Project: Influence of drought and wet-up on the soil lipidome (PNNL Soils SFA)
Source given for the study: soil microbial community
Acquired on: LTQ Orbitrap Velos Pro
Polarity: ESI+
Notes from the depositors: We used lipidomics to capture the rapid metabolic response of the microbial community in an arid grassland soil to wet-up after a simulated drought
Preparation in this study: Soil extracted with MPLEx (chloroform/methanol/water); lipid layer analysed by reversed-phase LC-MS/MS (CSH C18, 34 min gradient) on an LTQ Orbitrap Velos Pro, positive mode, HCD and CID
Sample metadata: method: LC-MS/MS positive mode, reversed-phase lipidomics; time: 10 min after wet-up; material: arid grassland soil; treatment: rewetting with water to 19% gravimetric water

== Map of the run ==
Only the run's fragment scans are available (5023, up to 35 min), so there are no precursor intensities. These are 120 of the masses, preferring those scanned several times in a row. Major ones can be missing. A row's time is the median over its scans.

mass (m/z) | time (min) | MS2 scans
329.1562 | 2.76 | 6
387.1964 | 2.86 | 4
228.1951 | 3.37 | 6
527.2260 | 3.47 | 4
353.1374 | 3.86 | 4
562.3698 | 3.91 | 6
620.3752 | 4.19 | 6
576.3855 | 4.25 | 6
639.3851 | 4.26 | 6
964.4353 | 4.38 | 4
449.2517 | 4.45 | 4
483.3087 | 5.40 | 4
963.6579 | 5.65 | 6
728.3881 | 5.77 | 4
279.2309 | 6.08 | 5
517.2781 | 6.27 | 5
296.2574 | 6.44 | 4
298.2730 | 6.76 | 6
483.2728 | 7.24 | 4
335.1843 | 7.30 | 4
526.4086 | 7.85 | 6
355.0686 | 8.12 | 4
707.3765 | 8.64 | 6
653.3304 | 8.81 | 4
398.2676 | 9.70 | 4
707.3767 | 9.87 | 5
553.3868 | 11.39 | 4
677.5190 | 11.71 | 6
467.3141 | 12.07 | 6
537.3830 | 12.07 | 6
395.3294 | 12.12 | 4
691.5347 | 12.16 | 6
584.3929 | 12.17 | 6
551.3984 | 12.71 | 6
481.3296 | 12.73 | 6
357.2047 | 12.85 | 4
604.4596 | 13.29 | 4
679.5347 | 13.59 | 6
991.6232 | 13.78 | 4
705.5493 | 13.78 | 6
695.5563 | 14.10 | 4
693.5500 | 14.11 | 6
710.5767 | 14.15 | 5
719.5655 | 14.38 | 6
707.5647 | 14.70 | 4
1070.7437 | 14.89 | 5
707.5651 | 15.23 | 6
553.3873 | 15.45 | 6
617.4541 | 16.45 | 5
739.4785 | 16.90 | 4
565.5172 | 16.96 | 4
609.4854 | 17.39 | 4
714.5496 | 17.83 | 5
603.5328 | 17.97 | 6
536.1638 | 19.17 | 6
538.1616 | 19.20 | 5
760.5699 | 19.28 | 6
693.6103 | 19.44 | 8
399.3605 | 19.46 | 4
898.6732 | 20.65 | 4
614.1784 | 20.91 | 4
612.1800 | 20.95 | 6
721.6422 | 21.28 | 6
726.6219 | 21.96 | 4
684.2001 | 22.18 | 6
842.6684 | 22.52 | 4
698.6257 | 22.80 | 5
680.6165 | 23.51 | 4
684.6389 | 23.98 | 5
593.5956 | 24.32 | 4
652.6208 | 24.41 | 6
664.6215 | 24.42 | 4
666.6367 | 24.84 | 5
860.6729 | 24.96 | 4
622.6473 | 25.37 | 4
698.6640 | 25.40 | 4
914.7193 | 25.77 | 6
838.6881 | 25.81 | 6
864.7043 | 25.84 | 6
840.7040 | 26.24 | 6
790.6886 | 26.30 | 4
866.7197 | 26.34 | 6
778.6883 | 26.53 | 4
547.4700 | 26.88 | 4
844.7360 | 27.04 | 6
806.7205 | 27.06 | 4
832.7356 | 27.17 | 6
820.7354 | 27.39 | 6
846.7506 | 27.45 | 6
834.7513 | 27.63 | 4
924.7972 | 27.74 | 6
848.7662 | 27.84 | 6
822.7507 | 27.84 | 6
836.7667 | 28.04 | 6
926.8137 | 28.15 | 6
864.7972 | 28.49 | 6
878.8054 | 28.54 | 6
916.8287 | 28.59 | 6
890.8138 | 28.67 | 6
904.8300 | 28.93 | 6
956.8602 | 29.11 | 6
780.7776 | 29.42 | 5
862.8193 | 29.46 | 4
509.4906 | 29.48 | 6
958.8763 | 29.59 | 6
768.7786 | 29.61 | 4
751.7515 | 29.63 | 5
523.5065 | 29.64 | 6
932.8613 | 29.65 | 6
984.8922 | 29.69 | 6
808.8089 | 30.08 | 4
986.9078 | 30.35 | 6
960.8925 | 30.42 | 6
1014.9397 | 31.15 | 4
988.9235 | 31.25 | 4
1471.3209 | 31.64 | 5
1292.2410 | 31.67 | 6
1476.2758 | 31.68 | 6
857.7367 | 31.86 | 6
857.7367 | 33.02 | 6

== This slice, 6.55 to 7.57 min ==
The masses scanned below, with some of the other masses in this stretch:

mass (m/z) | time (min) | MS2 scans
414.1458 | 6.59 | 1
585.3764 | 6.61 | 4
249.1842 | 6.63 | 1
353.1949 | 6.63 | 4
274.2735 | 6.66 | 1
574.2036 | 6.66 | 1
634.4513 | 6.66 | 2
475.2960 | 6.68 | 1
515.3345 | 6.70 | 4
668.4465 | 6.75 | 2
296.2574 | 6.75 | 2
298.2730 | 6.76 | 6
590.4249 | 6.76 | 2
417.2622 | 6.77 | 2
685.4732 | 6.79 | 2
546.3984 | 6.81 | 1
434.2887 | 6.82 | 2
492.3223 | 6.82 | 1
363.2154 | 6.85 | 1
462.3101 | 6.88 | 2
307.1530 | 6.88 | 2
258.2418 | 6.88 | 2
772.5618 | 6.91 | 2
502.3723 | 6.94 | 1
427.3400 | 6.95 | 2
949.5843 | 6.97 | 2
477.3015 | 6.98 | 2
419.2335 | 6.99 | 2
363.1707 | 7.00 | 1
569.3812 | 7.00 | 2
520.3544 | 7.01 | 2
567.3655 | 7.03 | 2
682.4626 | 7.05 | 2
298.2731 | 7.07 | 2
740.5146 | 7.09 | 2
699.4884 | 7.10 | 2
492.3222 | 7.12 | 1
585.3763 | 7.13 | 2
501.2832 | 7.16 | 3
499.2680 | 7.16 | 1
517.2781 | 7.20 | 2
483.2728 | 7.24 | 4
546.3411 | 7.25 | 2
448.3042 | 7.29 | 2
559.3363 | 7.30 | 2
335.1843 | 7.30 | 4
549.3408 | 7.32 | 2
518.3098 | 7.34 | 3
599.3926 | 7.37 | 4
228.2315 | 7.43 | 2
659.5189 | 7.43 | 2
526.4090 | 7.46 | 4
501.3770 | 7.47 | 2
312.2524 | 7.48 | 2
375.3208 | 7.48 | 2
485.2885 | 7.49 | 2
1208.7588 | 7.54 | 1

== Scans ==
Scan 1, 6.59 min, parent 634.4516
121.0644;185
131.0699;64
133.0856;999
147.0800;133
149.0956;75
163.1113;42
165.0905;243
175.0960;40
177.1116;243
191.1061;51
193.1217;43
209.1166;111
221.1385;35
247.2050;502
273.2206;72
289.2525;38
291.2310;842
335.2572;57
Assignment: [M+NH4]+ of C33H60O10; best candidate, uncertain: Nonoxynol-9, CCCCCCCCCc1ccc(OCCOCCOCCOCCOCCOCCOCCOCCOCCO)cc1. Estimated probability 0.52. Class: Phenol ethers.
Fragment ions:
- 335.2572 C21H35O3+
- 291.2310 C19H31O2+
- 273.2206 C19H29O+
- 247.2050 C17H27O+
- 209.1166 C12H17O3+
- 193.1217 C12H17O2+
- 191.1061 C12H15O2+
- 177.1116 C8H17O4+
- 175.0960 C8H15O4+
- 165.0905 C10H13O2+
- 163.1113 C11H15O+
- 149.0956 C10H13O+
- 147.0800 C10H11O+
- 133.0856 C6H13O3+
- 131.0699 C6H11O3+
- 121.0644 C8H9O+
Ranked candidates for C33H60O10 [M+NH4]+:
- 0.52 Nonoxynol-9, CCCCCCCCCc1ccc(OCCOCCOCCOCCOCCOCCOCCOCCOCCO)cc1
- 0.07 CCC(C)CCC(CC)c1ccc(OCCOCCOCCOCCOCCOCCOCCOCCOCCO)cc1
- 0.06 CCC(C)CC(C)(CC)c1ccc(OCCOCCOCCOCCOCCOCCOCCOCCOCCO)cc1
- 0.05 CCCCCCC(C)(C)c1ccc(OCCOCCOCCOCCOCCOCCOCCOCCOCCO)cc1
- 0.30 none of these

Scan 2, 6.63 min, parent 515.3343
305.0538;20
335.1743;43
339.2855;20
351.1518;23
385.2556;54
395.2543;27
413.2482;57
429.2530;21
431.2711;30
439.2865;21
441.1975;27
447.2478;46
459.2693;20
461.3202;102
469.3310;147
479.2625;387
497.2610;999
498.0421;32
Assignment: The ion is C31H47O6+. A better scan would help confirm this. Much of the strong signal is not assigned to this ion.

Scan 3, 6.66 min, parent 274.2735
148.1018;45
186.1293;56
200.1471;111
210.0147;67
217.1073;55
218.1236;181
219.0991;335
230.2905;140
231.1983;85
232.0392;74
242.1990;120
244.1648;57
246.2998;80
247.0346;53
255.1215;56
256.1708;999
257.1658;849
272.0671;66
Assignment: Best ion formula, uncertain: C16H36NO2+. Much of the strong signal is not assigned to this ion.

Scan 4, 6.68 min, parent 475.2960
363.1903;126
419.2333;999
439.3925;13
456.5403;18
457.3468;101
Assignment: Mass differences fit C4H8 to 419.2333. Candidate ion formulas, none certain: C28H44O4P+, score 0.20.

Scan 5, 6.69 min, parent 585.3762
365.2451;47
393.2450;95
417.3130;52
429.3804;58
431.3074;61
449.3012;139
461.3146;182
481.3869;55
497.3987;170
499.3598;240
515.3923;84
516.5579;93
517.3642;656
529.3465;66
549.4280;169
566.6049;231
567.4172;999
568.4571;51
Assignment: Best ion formula, uncertain: C35H53O7+. Much of the strong signal is not assigned to this ion.

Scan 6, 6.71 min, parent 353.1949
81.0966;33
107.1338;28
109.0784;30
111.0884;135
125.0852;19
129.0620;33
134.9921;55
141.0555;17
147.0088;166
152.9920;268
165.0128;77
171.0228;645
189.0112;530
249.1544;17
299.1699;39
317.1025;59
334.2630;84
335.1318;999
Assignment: The ion is C19H29O6+. A better scan would help confirm this. Much of the strong signal is not assigned to this ion.

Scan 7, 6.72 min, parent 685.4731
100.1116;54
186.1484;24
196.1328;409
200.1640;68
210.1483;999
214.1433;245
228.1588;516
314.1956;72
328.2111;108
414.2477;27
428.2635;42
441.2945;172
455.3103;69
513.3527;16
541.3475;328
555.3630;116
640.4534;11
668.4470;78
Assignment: Ion C35H65N4O9+, likely [M+NH4]+ of C35H61N3O9; structure open. Estimated probability 0.98. Class: Peptidomimetics.
Fragment ions:
- 668.4470 C35H62N3O9+
- 555.3630 C29H51N2O8+
- 541.3475 C28H49N2O8+
- 455.3103 C24H43N2O6+
- 441.2945 C23H41N2O6+
- 428.2635 C22H38NO7+
- 328.2111 C17H30NO5+
- 314.1956 C16H28NO5+
- 228.1588 C12H22NO3+
- 214.1433 C11H20NO3+
- 210.1483 C12H20NO2+
- 200.1640 C11H22NO2+
- 196.1328 C11H18NO2+
- 100.1116 C6H14N+
Ranked candidates for C35H61N3O9 [M+NH4]+:
- 0.10 Enniatin A1, CCC(C)C1C(=O)OC(C(C)C)C(=O)N(C)C(C(C)CC)C(=O)OC(C(C)C)C(=O)N(C)C(C(C)C)C(=O)OC(C(C)C)C(=O)N1C
- 0.03 CCC(C)C1C(=O)OC(C(C)C)C(=O)N(C)C(CC(C)C)C(=O)OC(C(C)C)C(=O)N(C)C(C(C)C)C(=O)OC(C(C)C)C(=O)N1C
- 0.87 none of these

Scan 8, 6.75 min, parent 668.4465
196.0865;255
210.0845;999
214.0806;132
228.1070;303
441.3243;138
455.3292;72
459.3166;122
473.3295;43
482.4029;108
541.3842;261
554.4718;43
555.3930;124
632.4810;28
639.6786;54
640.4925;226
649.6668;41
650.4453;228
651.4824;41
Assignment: Comes out with scan 7, and together they fit one molecule, C35H61N3O9, as [M+NH4]+ there and [M+H]+ here. Tentatively CCC(C)C1C(=O)OC(C(C)C)C(=O)N(C)C(CC(C)C)C(=O)OC(C(C)C)C(=O)N(C)C(C(C)C)C(=O)OC(C(C)C)C(=O)N1C or a related isomer (C35H61N3O9, [M+H]+). Estimated probability 0.52. Class: Peptidomimetics. A better scan would help confirm this.
Fragment ions:
- 541.3842 C29H53N2O7+
- 455.3292 C21H47N2O8+
- 441.3243 C28H43NO3+•
- 228.1070 C7H18NO7+
- 214.0806 C8H12N3O4+
- 196.0865 C12H10N3+

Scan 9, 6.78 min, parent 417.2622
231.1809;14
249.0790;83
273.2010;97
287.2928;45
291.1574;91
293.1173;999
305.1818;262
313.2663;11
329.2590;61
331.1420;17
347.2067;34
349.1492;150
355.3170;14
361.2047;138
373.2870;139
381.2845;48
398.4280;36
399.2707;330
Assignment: The ion is C25H37O5+. A better scan would help confirm this. Much of the strong signal is not assigned to this ion.

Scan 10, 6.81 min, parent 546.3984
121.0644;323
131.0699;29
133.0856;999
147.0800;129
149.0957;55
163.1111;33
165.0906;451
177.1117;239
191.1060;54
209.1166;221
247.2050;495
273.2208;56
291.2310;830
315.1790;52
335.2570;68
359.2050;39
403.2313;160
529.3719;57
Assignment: Tentatively CCCCCCCCCc1ccc(OCCOCCOCCOCCOCCOCCOCCO)cc1 or a related isomer (C29H52O8, [M+NH4]+). Estimated probability 0.51.
Fragment ions:
- 529.3719 C29H53O8+
- 403.2313 C20H35O8+
- 315.1790 C16H27O6+
- 291.2310 C19H31O2+
- 273.2208 C19H29O+
- 247.2050 C17H27O+
- 209.1166 C12H17O3+
- 191.1060 C12H15O2+
- 165.0906 C10H13O2+
- 149.0957 C10H13O+
- 147.0800 C10H11O+
- 121.0644 C8H9O+
Ranked candidates for C29H52O8 [M+NH4]+:
- 0.21 CCCCCCCCCc1ccc(OCCOCCOCCOCCOCCOCCOCCO)cc1
- 0.17 CCCCCCC(C)(C)c1ccc(OCCOCCOCCOCCOCCOCCOCCO)cc1
- 0.62 none of these

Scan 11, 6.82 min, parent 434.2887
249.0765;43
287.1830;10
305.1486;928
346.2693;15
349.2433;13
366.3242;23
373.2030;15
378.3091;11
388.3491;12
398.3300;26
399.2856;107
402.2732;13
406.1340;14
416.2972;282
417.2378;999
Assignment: Best ion formula, uncertain: C25H40NO5+. A better scan would help confirm this. Much of the strong signal is not assigned to this ion.

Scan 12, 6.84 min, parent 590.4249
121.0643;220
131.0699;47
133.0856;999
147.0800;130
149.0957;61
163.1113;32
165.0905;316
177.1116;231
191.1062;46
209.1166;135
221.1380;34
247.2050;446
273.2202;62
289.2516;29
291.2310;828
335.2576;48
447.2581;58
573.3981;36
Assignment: Tentatively CCCCCCCCCc1ccc(OCCOCCOCCOCCOCCOCCOCCOCCO)cc1 or a related isomer (C31H56O9, [M+NH4]+). Estimated probability 0.52.
Fragment ions:
- 447.2581 C22H39O9+
- 291.2310 C19H31O2+
- 273.2202 C19H29O+
- 247.2050 C17H27O+
- 209.1166 C12H17O3+
- 191.1062 C12H15O2+
- 165.0905 C10H13O2+
- 149.0957 C10H13O+
- 147.0800 C10H11O+
- 131.0699 C6H11O3+
- 121.0643 C8H9O+
Ranked candidates for C31H56O9 [M+NH4]+:
- 0.32 CCCCCCCCCc1ccc(OCCOCCOCCOCCOCCOCCOCCOCCO)cc1
- 0.06 CCCCCCC(C)(C)c1ccc(OCCOCCOCCOCCOCCOCCOCCOCCO)cc1
- 0.04 CCC(C)CCC(CC)c1ccc(OCCOCCOCCOCCOCCOCCOCCOCCO)cc1
- 0.04 CCCCC(CCCC)c1ccc(OCCOCCOCCOCCOCCOCCOCCOCCO)cc1
- 0.03 CCCCCC(C)(CC)c1ccc(OCCOCCOCCOCCOCCOCCOCCOCCO)cc1
- 0.51 none of these

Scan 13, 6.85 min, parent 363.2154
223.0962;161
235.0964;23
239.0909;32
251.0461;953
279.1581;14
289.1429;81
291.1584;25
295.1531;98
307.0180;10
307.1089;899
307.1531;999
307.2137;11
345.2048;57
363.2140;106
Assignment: Ion C21H31O5+, likely [M+H]+ of C21H30O5; structure open. Much of the strong signal is not assigned to this ion.

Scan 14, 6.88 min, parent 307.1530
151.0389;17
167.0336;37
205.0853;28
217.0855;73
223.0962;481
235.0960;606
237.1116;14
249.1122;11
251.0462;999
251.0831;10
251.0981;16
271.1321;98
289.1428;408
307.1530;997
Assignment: Ion C17H23O5+, likely [M+H]+ of C17H22O5; structure open. Estimated probability 0.85.
Fragment ions:
- 307.1530 precursor
- 289.1428 C17H21O4+
- 271.1321 C17H19O3+
- 235.0960 C13H15O4+
- 223.0962 C12H15O4+
- 217.0855 C13H13O3+

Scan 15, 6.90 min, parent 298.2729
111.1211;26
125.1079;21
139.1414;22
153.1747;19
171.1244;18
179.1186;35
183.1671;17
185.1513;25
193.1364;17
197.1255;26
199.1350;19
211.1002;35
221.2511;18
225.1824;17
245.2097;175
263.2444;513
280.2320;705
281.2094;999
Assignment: The ion is C18H36NO2+. Much of the strong signal is not assigned to this ion.

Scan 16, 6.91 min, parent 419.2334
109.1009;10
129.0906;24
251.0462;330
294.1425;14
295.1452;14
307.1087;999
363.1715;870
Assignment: Tentatively CC(C)(C)c1ccc(OP(=O)(O)Oc2ccccc2C(C)(C)C)c(C(C)(C)C)c1 or a related isomer (C24H35O4P, [M+H]+). Estimated probability 0.50. Class: Organic phosphoric acids and derivatives.
Fragment ions:
- 363.1715 C20H28O4P+
- 307.1087 C16H20O4P+
- 251.0462 C12H12O4P+
Ranked candidates for C24H35O4P [M+H]+:
- 0.22 CC(C)(C)c1ccc(OP(=O)(O)Oc2ccccc2C(C)(C)C)c(C(C)(C)C)c1
- 0.05 CC(C)(C)c1ccc(OP(=O)(O)Oc2ccc(C(C)(C)C)cc2C(C)(C)C)cc1 (in silico)
- 0.73 none of these

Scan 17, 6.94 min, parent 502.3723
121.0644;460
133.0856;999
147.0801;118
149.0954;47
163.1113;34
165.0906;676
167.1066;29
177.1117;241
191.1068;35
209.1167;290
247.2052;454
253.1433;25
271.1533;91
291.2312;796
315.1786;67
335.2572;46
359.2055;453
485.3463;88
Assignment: Tentatively CCCCCCCCCc1ccc(OCCOCCOCCOCCOCCOCCO)cc1 or a related isomer (C27H48O7, [M+NH4]+). Estimated probability 0.52. Class: Benzene and substituted derivatives.
Fragment ions:
- 485.3463 C27H49O7+
- 359.2055 C18H31O7+
- 315.1786 C16H27O6+
- 271.1533 C14H23O5+
- 247.2052 C17H27O+
- 209.1167 C12H17O3+
- 165.0906 C10H13O2+
- 149.0954 C10H13O+
- 147.0801 C10H11O+
- 121.0644 C8H9O+
Ranked candidates for C27H48O7 [M+NH4]+:
- 0.37 CCCCCCCCCc1ccc(OCCOCCOCCOCCOCCOCCO)cc1
- 0.29 CCCCCCC(C)(C)c1ccc(OCCOCCOCCOCCOCCOCCO)cc1
- 0.04 CCC(C)CCC(CC)c1ccc(OCCOCCOCCOCCOCCOCCO)cc1
- 0.30 none of these

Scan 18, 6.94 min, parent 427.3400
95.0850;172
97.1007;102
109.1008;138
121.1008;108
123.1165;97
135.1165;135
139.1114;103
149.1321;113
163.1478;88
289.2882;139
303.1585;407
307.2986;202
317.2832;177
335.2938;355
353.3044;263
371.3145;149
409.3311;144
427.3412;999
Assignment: Best ion formula, uncertain: C25H47O5+. Estimated probability 0.80.
Fragment ions:
- 427.3412 precursor
- 409.3311 C25H45O4+
- 371.3145 C22H43O4+
- 353.3044 C22H41O3+
- 335.2938 C22H39O2+
- 317.2832 C22H37O+
- 307.2986 C21H39O+
- 289.2882 C21H37+
- 163.1478 C12H19+
- 149.1321 C11H17+
- 139.1114 C9H15O+
- 135.1165 C10H15+
- 123.1165 C9H15+
- 121.1008 C9H13+
- 109.1008 C8H13+
- 97.1007 C7H13+
- 95.0850 C7H11+

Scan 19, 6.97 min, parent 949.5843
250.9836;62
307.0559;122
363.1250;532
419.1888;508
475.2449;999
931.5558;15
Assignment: Best ion formula, uncertain: C56H87O8P2+. A better scan would help confirm this.

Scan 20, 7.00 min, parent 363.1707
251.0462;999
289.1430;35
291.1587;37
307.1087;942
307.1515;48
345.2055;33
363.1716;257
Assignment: Best ion formula, uncertain: C20H28O4P+. Estimated probability 0.60. Class: Organic phosphoric acids and derivatives.
Fragment ions:
- 363.1716 precursor
- 307.1087 C16H20O4P+
- 251.0462 C12H12O4P+
Ranked candidates for C20H27O4P [M+H]+:
- 0.17 bis(4-tert-butylphenyl) hydrogen phosphate, CC(C)(C)c1ccc(OP(=O)(O)Oc2ccc(C(C)(C)C)cc2)cc1
- 0.06 dibutyl (4-phenylphenyl) phosphate, CCCCOP(=O)(OCCCC)Oc1ccc(-c2ccccc2)cc1
- 0.03 bis(2-tert-butylphenyl) hydrogen phosphate, CC(C)(C)c1ccccc1OP(=O)(O)Oc1ccccc1C(C)(C)C
- 0.74 none of these

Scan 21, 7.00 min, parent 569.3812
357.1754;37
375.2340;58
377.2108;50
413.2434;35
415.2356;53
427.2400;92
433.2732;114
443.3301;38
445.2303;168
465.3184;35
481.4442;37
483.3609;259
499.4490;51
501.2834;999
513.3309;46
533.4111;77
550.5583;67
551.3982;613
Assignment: The ion is C35H53O6+. A better scan would help confirm this. Much of the strong signal is not assigned to this ion.

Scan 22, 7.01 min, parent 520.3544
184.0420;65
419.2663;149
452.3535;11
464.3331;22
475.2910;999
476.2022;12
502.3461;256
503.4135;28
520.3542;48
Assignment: Best ion formula, uncertain: C30H51NO4P+. A better scan would help confirm this. Much of the strong signal is not assigned to this ion.

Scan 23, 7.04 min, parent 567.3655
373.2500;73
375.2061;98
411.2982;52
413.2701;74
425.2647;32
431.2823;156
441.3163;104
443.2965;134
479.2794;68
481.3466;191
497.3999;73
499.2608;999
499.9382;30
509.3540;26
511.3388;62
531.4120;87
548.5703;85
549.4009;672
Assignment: The ion is C35H51O6+. A better scan would help confirm this. Much of the strong signal is not assigned to this ion.

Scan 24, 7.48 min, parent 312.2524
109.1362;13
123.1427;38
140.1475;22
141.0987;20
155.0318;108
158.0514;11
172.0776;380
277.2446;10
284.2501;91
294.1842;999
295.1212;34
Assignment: The ion is C18H34NO3+. A better scan would help confirm this. Much of the strong signal is not assigned to this ion.

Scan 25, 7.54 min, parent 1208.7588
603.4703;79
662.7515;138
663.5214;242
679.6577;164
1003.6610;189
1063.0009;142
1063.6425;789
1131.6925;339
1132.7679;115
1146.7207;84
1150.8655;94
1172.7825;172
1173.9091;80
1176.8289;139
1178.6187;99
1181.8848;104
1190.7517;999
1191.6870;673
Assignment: Mass differences fit H2O to 1190.7517, HCl to 1172.7825.

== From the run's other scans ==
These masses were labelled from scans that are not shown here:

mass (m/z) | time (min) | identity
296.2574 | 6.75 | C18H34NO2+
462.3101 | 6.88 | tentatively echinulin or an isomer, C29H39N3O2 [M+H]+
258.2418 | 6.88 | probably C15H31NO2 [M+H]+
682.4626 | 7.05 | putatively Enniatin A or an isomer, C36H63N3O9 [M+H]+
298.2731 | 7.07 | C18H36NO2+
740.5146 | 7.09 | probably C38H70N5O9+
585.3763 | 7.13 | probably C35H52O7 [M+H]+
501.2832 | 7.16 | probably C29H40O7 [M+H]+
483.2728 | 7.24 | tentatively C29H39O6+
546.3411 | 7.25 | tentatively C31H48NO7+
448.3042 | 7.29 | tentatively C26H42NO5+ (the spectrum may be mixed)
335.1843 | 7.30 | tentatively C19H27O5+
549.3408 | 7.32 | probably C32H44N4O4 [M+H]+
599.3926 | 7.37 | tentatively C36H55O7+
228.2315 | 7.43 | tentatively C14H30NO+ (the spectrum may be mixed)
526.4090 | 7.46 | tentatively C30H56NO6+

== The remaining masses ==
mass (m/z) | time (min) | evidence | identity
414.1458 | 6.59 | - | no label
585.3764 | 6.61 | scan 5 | tentatively C35H53O7+ (the spectrum may be mixed)
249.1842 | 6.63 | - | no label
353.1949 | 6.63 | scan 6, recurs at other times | probably C19H29O6+ (the spectrum may be mixed) (perhaps background, or a peak's tail)
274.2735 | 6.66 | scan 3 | tentatively C16H36NO2+ (the spectrum may be mixed)
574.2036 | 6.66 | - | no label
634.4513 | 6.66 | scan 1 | tentatively Nonoxynol-9, C33H60O10 [M+NH4]+, usually a lab contaminant
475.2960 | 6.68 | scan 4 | no label
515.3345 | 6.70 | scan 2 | probably C31H47O6+ (the spectrum may be mixed)
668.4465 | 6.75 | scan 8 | tentatively CCC(C)C1C(=O)OC(C(C)C)C(=O)N(C)C(CC(C)C)C(=O)OC(C(C)C)C(=O)N(C)C(C(C)C)C(=O)OC(C(C)C)C(=O)N1C or an isomer, C35H61N3O9 [M+H]+
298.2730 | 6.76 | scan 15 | probably C18H36NO2+ (the spectrum may be mixed)
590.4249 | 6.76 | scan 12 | tentatively CCCCCCCCCc1ccc(OCCOCCOCCOCCOCCOCCOCCOCCO)cc1 or an isomer, C31H56O9 [M+NH4]+, usually a lab contaminant
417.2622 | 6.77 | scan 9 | probably C25H37O5+ (the spectrum may be mixed)
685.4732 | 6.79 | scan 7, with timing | probably [M+NH4]+ of the molecule that gives 668.4465 (C35H61N3O9)
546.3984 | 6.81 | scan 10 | tentatively CCCCCCCCCc1ccc(OCCOCCOCCOCCOCCOCCOCCO)cc1 or an isomer, C29H52O8 [M+NH4]+, usually a lab contaminant
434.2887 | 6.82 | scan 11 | tentatively C25H40NO5+ (the spectrum may be mixed)
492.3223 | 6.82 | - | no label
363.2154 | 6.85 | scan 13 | probably C21H30O5 [M+H]+ (the spectrum may be mixed)
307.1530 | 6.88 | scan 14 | probably C17H22O5 [M+H]+
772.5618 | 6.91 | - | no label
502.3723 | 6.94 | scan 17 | tentatively CCCCCCCCCc1ccc(OCCOCCOCCOCCOCCOCCO)cc1 or an isomer, C27H48O7 [M+NH4]+, usually a lab contaminant
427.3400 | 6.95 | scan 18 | tentatively C25H47O5+
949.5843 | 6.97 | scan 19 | tentatively C56H87O8P2+
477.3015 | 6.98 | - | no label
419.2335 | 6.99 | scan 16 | tentatively CC(C)(C)c1ccc(OP(=O)(O)Oc2ccccc2C(C)(C)C)c(C(C)(C)C)c1 or an isomer, C24H35O4P [M+H]+, usually a lab contaminant
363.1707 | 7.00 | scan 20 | tentatively C20H28O4P+
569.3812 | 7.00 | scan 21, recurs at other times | probably C35H53O6+ (the spectrum may be mixed) (perhaps background, or a peak's tail)
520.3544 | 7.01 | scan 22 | tentatively C30H51NO4P+ (the spectrum may be mixed)
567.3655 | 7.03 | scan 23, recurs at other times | probably C35H51O6+ (the spectrum may be mixed) (perhaps background, or a peak's tail)
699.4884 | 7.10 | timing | probably [M+NH4]+ of the molecule that gives 682.4626 (putatively Enniatin A or an isomer)
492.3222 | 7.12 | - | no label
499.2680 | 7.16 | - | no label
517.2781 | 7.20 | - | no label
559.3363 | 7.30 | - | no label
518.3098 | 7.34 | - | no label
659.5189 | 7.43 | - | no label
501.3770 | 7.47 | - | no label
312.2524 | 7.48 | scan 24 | probably C18H34NO3+ (the spectrum may be mixed)
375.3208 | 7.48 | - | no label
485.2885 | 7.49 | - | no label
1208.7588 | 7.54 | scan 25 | no label

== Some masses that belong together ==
- At 6.75 min, 2 masses probably come from one molecule, tentatively CCC(C)C1C(=O)OC(C(C)C)C(=O)N(C)C(CC(C)C)C(=O)OC(C(C)C)C(=O)N(C)C(C(C)C)C(=O)OC(C(C)C)C(=O)N1C or an isomer (C35H61N3O9): 668.4465 [M+H]+ and 685.4732 [M+NH4]+.
- At 7.05 min, 2 masses probably come from one molecule, putatively Enniatin A or an isomer (C36H63N3O9): 682.4626 [M+H]+ and 699.4884 [M+NH4]+.